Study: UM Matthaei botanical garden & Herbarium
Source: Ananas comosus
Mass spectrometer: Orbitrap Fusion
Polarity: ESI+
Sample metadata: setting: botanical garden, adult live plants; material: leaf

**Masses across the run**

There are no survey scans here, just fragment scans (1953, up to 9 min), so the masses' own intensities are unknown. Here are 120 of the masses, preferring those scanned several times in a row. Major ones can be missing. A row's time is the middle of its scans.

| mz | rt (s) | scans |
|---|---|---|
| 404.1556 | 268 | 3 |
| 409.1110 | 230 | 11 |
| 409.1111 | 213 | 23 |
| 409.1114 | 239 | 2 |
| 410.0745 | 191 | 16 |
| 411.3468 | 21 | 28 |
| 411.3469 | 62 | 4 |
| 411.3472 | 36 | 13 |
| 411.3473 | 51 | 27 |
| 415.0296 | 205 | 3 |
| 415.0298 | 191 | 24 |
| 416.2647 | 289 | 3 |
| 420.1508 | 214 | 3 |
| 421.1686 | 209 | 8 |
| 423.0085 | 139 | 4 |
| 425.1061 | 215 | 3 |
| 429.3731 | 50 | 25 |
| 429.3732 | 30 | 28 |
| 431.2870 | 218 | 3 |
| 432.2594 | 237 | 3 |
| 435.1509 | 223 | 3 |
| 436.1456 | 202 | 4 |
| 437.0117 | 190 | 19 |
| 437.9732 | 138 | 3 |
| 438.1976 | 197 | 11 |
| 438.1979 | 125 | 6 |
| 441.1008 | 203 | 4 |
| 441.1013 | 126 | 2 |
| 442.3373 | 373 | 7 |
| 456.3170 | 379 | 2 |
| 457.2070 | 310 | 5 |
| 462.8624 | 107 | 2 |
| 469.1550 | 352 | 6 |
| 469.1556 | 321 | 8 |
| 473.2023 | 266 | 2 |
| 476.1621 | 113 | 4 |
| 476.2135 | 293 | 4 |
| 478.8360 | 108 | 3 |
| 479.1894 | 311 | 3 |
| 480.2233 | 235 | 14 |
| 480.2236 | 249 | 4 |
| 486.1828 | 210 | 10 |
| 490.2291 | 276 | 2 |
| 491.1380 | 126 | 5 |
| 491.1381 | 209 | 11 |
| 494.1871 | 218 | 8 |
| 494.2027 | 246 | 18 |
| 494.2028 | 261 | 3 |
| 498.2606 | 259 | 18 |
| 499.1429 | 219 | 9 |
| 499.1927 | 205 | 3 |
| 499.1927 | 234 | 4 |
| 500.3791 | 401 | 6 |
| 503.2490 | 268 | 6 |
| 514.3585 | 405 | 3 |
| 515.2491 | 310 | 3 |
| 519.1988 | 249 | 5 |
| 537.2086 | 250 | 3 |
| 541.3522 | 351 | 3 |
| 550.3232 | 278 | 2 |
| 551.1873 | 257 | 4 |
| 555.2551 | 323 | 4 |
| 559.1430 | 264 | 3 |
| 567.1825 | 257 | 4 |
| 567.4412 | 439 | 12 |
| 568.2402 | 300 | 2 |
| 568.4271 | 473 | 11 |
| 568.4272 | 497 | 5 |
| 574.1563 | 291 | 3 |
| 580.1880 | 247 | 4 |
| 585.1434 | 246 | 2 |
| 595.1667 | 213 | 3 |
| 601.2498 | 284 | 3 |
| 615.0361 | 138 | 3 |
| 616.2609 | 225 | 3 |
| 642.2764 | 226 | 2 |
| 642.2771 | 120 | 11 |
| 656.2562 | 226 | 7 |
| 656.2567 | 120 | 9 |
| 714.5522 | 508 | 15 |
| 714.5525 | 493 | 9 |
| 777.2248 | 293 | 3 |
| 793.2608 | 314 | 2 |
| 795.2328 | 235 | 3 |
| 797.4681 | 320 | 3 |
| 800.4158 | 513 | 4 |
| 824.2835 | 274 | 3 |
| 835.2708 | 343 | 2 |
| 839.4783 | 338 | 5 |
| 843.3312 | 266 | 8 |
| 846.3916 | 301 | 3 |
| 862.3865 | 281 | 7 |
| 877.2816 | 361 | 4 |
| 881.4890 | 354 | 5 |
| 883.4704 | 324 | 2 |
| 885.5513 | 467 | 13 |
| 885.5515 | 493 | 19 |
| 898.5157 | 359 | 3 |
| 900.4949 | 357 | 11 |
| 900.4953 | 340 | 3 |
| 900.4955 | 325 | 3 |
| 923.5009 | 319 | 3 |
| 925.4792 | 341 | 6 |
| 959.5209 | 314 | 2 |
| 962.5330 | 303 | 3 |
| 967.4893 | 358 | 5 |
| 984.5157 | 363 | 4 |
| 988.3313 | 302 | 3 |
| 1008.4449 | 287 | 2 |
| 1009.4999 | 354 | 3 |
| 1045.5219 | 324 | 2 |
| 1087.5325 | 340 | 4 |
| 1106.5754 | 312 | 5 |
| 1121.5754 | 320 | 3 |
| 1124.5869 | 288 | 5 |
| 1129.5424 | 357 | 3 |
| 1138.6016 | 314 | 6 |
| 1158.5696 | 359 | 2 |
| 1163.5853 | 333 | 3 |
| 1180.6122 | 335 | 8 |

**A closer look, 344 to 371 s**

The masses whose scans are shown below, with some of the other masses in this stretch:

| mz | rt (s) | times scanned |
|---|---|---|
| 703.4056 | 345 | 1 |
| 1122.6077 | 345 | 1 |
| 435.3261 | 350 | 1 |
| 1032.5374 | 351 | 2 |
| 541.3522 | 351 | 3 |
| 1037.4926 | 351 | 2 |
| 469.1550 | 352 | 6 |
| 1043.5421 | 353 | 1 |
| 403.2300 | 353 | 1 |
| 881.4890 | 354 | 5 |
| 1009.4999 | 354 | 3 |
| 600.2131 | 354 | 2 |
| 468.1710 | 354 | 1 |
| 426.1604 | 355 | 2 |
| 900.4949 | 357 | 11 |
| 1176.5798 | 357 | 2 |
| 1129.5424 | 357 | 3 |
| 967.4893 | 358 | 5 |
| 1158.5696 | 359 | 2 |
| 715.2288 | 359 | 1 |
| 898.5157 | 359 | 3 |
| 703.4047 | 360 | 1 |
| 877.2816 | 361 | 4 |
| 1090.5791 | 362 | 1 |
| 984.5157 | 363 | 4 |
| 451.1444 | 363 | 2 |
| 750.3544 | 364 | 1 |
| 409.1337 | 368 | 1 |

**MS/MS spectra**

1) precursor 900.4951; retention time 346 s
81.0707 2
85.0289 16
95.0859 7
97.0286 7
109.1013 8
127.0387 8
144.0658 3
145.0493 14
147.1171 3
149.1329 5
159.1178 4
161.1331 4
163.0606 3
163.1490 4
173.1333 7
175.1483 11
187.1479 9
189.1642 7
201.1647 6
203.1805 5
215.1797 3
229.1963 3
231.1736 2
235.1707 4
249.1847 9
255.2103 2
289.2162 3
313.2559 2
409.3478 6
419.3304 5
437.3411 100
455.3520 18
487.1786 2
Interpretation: Fragment formulas: 455.3520 C30H47O3+, 437.3411 C30H45O2+, 187.1479 C14H19+, 175.1483 C13H19+, 145.0493 C6H9O4+, 85.0289 C4H5O2+. Ion C45H74NO17+, likely [M+NH4]+ of C45H70O17; structure open.

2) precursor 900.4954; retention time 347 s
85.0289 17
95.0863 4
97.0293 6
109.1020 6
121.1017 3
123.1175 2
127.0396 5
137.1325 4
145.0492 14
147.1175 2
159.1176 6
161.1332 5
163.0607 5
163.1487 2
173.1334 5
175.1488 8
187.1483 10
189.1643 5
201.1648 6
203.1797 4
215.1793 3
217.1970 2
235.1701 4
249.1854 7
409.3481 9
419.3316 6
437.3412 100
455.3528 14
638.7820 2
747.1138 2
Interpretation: Ion C45H74NO17+, likely [M+NH4]+ of C45H70O17; structure open.

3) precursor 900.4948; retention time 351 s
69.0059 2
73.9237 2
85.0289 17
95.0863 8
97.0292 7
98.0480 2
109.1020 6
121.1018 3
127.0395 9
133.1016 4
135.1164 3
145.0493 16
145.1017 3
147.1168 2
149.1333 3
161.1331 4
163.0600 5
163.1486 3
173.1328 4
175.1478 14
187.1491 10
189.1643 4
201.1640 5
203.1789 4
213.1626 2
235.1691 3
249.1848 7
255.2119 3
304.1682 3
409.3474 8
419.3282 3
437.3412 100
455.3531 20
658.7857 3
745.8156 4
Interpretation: Assigned ions: 455.3531 C30H47O3+, 437.3412 C30H45O2+, 187.1491 C14H19+, 175.1478 C13H19+, 145.0493 C6H9O4+, 85.0289 C4H5O2+. Ion C45H74NO17+, likely [M+NH4]+ of C45H70O17; structure open.

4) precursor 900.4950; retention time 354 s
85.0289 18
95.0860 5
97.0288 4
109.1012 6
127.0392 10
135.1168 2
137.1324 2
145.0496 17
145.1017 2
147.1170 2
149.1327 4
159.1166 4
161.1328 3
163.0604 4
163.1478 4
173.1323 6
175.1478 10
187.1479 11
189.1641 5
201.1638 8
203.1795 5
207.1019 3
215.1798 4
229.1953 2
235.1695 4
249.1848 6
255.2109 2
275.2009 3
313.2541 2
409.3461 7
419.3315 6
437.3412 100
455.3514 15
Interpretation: Ion C45H74NO17+, likely [M+NH4]+ of C45H70O17; structure open.

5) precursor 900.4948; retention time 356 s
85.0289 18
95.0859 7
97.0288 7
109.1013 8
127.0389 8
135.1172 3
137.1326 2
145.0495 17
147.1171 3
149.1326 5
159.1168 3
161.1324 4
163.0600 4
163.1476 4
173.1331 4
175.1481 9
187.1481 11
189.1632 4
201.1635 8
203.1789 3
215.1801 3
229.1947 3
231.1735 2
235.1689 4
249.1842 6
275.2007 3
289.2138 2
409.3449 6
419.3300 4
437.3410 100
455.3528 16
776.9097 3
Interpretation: Fragment formulas: 437.3410 C30H45O2+, 145.0495 C6H9O4+, 85.0289 C4H5O2+. Ion C45H74NO17+, likely [M+NH4]+ of C45H70O17; structure open.

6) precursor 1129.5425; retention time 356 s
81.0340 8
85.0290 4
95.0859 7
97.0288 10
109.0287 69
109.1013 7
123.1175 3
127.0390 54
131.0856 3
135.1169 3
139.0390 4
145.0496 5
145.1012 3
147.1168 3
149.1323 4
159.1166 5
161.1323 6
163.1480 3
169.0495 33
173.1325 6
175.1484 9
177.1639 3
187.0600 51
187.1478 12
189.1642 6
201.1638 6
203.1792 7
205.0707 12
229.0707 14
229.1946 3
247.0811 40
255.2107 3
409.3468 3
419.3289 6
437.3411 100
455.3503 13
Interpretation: Ion formula C55H85O24+; adduct and structure open. Class: Prenol lipids.

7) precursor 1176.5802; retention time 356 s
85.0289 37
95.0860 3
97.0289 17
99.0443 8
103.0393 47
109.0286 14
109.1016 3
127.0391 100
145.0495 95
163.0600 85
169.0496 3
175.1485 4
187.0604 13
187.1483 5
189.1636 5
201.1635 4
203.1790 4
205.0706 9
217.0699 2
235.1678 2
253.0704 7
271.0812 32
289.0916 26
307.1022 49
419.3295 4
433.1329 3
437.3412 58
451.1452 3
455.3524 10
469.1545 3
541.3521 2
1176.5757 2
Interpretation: Assigned ions: 437.3412 C30H45O2+, 307.1022 C12H19O9+, 163.0600 C6H11O5+, 145.0495 C6H9O4+. Ion C56H90NO25+, likely [M+NH4]+ of C56H86O25; structure open. Class: Prenol lipids.

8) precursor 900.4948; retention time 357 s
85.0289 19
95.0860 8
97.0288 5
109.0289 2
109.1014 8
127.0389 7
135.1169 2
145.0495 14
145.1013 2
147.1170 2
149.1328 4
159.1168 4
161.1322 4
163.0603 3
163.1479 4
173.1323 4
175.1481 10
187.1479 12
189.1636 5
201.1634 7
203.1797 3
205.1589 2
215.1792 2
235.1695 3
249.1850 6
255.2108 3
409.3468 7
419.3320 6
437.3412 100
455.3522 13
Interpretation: Fragment formulas: 455.3522 C30H47O3+, 437.3412 C30H45O2+, 187.1479 C14H19+, 175.1481 C13H19+, 145.0495 C6H9O4+, 85.0289 C4H5O2+. Ion C45H74NO17+, likely [M+NH4]+ of C45H70O17; structure open.

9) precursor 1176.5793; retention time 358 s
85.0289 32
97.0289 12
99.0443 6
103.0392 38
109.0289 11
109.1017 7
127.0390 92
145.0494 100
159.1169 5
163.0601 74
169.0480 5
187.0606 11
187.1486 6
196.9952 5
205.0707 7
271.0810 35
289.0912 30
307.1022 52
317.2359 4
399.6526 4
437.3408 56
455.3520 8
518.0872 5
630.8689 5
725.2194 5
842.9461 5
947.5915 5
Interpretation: Assigned product ions: 437.3408 C30H45O2+, 163.0601 C6H11O5+, 145.0494 C6H9O4+. Ion C56H90NO25+, likely [M+NH4]+ of C56H86O25; structure open. Class: Prenol lipids.

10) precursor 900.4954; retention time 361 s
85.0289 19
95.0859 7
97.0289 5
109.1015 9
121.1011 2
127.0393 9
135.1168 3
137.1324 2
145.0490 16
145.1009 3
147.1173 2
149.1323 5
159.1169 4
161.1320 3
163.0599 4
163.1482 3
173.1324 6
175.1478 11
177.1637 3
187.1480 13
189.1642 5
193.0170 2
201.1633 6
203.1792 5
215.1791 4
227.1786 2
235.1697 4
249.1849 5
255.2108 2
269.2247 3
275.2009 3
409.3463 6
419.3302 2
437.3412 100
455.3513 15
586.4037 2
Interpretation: Ion C45H74NO17+, likely [M+NH4]+ of C45H70O17; structure open.

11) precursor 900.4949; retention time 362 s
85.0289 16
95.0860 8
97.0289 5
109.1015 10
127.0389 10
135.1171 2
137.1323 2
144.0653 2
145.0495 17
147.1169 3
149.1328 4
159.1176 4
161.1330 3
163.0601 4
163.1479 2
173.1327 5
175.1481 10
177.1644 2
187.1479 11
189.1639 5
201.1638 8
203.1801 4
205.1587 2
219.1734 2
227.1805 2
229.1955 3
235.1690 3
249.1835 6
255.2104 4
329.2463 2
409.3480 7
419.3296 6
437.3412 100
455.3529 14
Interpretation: Ion C45H74NO17+, likely [M+NH4]+ of C45H70O17; structure open.

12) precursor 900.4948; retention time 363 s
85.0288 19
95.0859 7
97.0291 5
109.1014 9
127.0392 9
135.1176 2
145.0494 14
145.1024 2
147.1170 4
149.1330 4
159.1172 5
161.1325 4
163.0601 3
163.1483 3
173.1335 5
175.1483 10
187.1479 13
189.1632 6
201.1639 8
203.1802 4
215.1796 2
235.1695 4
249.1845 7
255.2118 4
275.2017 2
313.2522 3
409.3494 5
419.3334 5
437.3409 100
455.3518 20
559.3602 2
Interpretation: Ion C45H74NO17+, likely [M+NH4]+ of C45H70O17; structure open.

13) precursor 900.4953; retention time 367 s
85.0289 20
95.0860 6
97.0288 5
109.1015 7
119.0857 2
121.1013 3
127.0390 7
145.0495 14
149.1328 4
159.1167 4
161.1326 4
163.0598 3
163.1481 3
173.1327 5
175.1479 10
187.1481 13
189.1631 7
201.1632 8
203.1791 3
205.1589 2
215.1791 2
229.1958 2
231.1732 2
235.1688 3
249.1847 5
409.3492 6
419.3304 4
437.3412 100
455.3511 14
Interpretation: Fragment formulas: 437.3412 C30H45O2+, 85.0289 C4H5O2+. Ion C45H74NO17+, likely [M+NH4]+ of C45H70O17; structure open.

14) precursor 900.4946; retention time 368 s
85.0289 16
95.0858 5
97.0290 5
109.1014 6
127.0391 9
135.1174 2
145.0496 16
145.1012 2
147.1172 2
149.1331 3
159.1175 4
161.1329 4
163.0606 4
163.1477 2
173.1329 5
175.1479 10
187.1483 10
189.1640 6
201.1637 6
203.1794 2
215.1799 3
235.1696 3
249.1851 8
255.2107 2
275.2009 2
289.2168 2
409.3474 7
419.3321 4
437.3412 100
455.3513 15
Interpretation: Ion C45H74NO17+, likely [M+NH4]+ of C45H70O17; structure open.

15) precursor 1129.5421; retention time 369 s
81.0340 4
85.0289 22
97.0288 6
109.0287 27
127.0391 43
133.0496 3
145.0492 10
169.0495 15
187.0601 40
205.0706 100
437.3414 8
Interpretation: Assigned ions: 205.0706 C8H13O6+, 187.0601 C8H11O5+, 109.0287 C6H5O2+. Tentative composition C55H85O24+. Class: Prenol lipids.

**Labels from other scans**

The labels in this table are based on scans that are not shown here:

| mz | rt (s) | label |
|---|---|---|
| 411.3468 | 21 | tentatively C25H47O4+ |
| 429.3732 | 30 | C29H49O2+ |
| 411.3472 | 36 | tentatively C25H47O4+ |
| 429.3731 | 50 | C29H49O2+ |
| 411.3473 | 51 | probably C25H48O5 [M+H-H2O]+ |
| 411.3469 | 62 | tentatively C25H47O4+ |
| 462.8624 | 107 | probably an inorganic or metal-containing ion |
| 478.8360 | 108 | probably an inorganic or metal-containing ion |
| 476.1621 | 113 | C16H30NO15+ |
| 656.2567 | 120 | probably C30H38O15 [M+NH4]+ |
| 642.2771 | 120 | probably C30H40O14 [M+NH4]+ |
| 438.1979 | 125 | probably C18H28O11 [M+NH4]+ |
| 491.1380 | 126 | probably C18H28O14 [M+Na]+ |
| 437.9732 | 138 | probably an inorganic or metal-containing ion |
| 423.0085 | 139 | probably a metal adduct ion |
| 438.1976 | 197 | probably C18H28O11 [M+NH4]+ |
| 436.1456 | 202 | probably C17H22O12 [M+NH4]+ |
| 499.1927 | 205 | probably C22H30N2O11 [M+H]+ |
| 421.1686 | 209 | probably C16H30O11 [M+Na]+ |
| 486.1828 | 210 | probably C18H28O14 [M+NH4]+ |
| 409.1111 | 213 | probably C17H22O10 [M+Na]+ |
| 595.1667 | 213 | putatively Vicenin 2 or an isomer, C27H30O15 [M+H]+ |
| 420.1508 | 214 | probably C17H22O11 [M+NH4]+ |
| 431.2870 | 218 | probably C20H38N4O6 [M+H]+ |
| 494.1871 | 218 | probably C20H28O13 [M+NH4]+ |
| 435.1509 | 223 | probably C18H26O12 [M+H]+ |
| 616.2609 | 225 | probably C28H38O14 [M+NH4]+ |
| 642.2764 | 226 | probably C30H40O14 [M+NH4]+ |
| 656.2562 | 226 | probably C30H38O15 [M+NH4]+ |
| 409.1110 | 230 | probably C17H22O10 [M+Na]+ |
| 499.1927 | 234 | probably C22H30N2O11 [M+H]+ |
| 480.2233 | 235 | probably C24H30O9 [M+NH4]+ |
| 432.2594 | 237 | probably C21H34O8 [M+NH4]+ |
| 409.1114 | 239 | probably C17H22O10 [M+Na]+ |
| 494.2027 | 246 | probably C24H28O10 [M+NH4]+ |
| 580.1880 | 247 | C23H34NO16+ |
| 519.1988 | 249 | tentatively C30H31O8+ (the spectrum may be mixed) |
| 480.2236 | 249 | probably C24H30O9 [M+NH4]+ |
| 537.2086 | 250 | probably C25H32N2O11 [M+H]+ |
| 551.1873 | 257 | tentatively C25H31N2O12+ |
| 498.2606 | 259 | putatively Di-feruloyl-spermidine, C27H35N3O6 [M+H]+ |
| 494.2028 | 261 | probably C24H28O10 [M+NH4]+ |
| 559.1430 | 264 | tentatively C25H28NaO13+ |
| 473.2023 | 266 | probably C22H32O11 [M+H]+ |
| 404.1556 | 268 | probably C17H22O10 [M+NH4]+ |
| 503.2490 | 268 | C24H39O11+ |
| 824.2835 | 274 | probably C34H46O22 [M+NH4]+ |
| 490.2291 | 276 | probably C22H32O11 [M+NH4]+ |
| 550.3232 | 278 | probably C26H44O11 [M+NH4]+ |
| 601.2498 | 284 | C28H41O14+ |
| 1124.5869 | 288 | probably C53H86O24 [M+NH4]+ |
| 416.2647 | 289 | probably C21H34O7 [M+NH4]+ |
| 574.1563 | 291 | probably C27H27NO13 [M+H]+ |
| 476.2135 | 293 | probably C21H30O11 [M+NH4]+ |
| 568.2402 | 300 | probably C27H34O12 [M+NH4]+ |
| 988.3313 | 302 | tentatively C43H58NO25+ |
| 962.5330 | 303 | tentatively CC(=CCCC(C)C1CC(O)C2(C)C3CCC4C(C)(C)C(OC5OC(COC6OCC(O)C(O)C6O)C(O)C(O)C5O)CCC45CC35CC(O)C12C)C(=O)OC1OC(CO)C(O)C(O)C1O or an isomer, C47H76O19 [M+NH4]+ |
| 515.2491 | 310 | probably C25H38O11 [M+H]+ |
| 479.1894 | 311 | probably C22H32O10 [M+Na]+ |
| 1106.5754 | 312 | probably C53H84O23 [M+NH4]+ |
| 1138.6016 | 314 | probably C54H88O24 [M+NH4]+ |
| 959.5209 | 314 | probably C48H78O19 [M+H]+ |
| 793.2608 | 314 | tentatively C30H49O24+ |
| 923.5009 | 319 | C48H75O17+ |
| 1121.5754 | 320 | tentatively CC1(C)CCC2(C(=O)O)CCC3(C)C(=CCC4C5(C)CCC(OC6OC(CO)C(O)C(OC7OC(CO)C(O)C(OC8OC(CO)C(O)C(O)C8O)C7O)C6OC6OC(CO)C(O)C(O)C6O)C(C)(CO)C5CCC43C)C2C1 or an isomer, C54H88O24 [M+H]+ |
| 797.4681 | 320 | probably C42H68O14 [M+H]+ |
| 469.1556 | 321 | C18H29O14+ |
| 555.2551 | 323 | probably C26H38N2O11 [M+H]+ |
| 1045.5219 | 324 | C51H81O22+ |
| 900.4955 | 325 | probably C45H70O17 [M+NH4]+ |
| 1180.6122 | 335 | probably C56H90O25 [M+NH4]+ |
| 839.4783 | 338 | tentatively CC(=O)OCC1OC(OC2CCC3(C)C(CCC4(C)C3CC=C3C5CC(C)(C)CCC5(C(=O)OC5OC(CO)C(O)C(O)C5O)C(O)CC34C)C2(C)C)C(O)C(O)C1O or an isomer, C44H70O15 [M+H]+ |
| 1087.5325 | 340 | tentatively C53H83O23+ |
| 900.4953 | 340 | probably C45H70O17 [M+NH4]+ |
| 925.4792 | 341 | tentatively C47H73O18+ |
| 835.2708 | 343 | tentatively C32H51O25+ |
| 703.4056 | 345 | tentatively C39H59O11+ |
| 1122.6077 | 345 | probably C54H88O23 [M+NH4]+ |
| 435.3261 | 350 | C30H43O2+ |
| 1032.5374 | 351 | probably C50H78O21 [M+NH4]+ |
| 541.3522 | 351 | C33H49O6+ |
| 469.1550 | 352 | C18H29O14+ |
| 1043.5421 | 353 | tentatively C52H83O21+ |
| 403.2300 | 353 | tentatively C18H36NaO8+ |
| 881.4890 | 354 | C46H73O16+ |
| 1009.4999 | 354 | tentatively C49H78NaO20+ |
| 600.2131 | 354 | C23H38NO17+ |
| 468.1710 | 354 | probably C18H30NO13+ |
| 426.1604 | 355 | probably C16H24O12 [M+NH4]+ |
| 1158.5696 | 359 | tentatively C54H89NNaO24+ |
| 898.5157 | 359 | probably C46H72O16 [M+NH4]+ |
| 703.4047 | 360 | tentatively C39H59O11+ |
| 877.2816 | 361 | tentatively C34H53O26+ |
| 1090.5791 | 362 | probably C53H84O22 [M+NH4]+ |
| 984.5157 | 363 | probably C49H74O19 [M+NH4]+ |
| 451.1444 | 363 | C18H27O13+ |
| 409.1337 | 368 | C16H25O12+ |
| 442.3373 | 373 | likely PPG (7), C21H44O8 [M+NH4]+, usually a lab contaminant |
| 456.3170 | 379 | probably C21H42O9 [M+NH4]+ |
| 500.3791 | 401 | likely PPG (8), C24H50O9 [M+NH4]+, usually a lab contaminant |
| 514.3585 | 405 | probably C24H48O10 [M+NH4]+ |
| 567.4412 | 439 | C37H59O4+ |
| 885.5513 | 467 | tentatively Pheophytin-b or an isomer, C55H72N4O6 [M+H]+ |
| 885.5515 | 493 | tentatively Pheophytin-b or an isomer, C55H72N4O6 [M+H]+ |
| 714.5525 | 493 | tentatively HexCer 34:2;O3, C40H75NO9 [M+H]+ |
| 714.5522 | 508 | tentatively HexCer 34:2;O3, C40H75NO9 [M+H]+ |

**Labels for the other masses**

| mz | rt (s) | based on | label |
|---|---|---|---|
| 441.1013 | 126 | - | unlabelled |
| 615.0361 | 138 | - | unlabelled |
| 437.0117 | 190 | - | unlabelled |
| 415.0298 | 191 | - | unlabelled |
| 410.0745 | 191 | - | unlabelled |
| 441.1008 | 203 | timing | probably [M+Na]+ of the molecule that gives 436.1456 (C17H22O12) |
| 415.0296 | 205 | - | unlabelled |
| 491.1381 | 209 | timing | probably [M+Na]+ of the molecule that gives 486.1828 (C18H28O14) |
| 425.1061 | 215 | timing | probably [M+Na]+ of the molecule that gives 420.1508 (C17H22O11) |
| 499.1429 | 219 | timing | probably [M+Na]+ of the molecule that gives 494.1871 (C20H28O13) |
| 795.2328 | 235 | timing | probably [2M+Na]+ of the molecule that gives 409.1110 (C17H22O10) |
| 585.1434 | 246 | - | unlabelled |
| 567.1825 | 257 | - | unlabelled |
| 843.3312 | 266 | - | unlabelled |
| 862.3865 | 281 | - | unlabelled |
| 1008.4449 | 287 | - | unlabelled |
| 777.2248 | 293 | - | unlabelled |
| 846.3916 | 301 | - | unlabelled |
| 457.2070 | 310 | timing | probably [M+H]+ of the molecule that gives 479.1894 (C22H32O10) |
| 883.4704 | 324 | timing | probably [M+H]+ of the molecule that gives 900.4955 (C45H70O17) |
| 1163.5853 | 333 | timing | probably [M+H]+ of the molecule that gives 1180.6122 (C56H90O25) |
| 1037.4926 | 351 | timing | probably [M+Na]+ of the molecule that gives 1032.5374 (C50H78O21) |
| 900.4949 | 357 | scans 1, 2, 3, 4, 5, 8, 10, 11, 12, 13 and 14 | probably C45H70O17 [M+NH4]+ |
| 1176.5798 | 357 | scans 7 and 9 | probably C56H86O25 [M+NH4]+ |
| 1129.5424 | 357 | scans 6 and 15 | C55H85O24+ |
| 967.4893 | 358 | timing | probably [M+H]+ of the molecule that gives 984.5157 (C49H74O19) |
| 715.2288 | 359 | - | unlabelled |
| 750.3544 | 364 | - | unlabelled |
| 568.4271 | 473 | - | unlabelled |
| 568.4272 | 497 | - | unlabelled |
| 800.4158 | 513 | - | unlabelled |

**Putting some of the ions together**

- At 202 s, 2 masses probably come from one molecule, C17H22O12: 436.1456 [M+NH4]+ and 441.1008 [M+Na]+.
- At 210 s, 2 masses probably come from one molecule, C18H28O14: 486.1828 [M+NH4]+ and 491.1381 [M+Na]+.
- At 214 s, 2 masses probably come from one molecule, C17H22O11: 420.1508 [M+NH4]+ and 425.1061 [M+Na]+.
- At 218 s, 2 masses probably come from one molecule, C20H28O13: 494.1871 [M+NH4]+ and 499.1429 [M+Na]+.
- At 230 s, 2 masses probably come from one molecule, C17H22O10: 409.1110 [M+Na]+ and 795.2328 [2M+Na]+.
- At 311 s, 2 masses probably come from one molecule, C22H32O10: 479.1894 [M+Na]+ and 457.2070 [M+H]+.
- At 325 s, 2 masses probably come from one molecule, C45H70O17: 900.4955 [M+NH4]+ and 883.4704 [M+H]+.
- At 335 s, 2 masses probably come from one molecule, C56H90O25: 1180.6122 [M+NH4]+ and 1163.5853 [M+H]+.
- At 351 s, 2 masses probably come from one molecule, C50H78O21: 1032.5374 [M+NH4]+ and 1037.4926 [M+Na]+.
- At 363 s, 2 masses probably come from one molecule, C49H74O19: 984.5157 [M+NH4]+ and 967.4893 [M+H]+.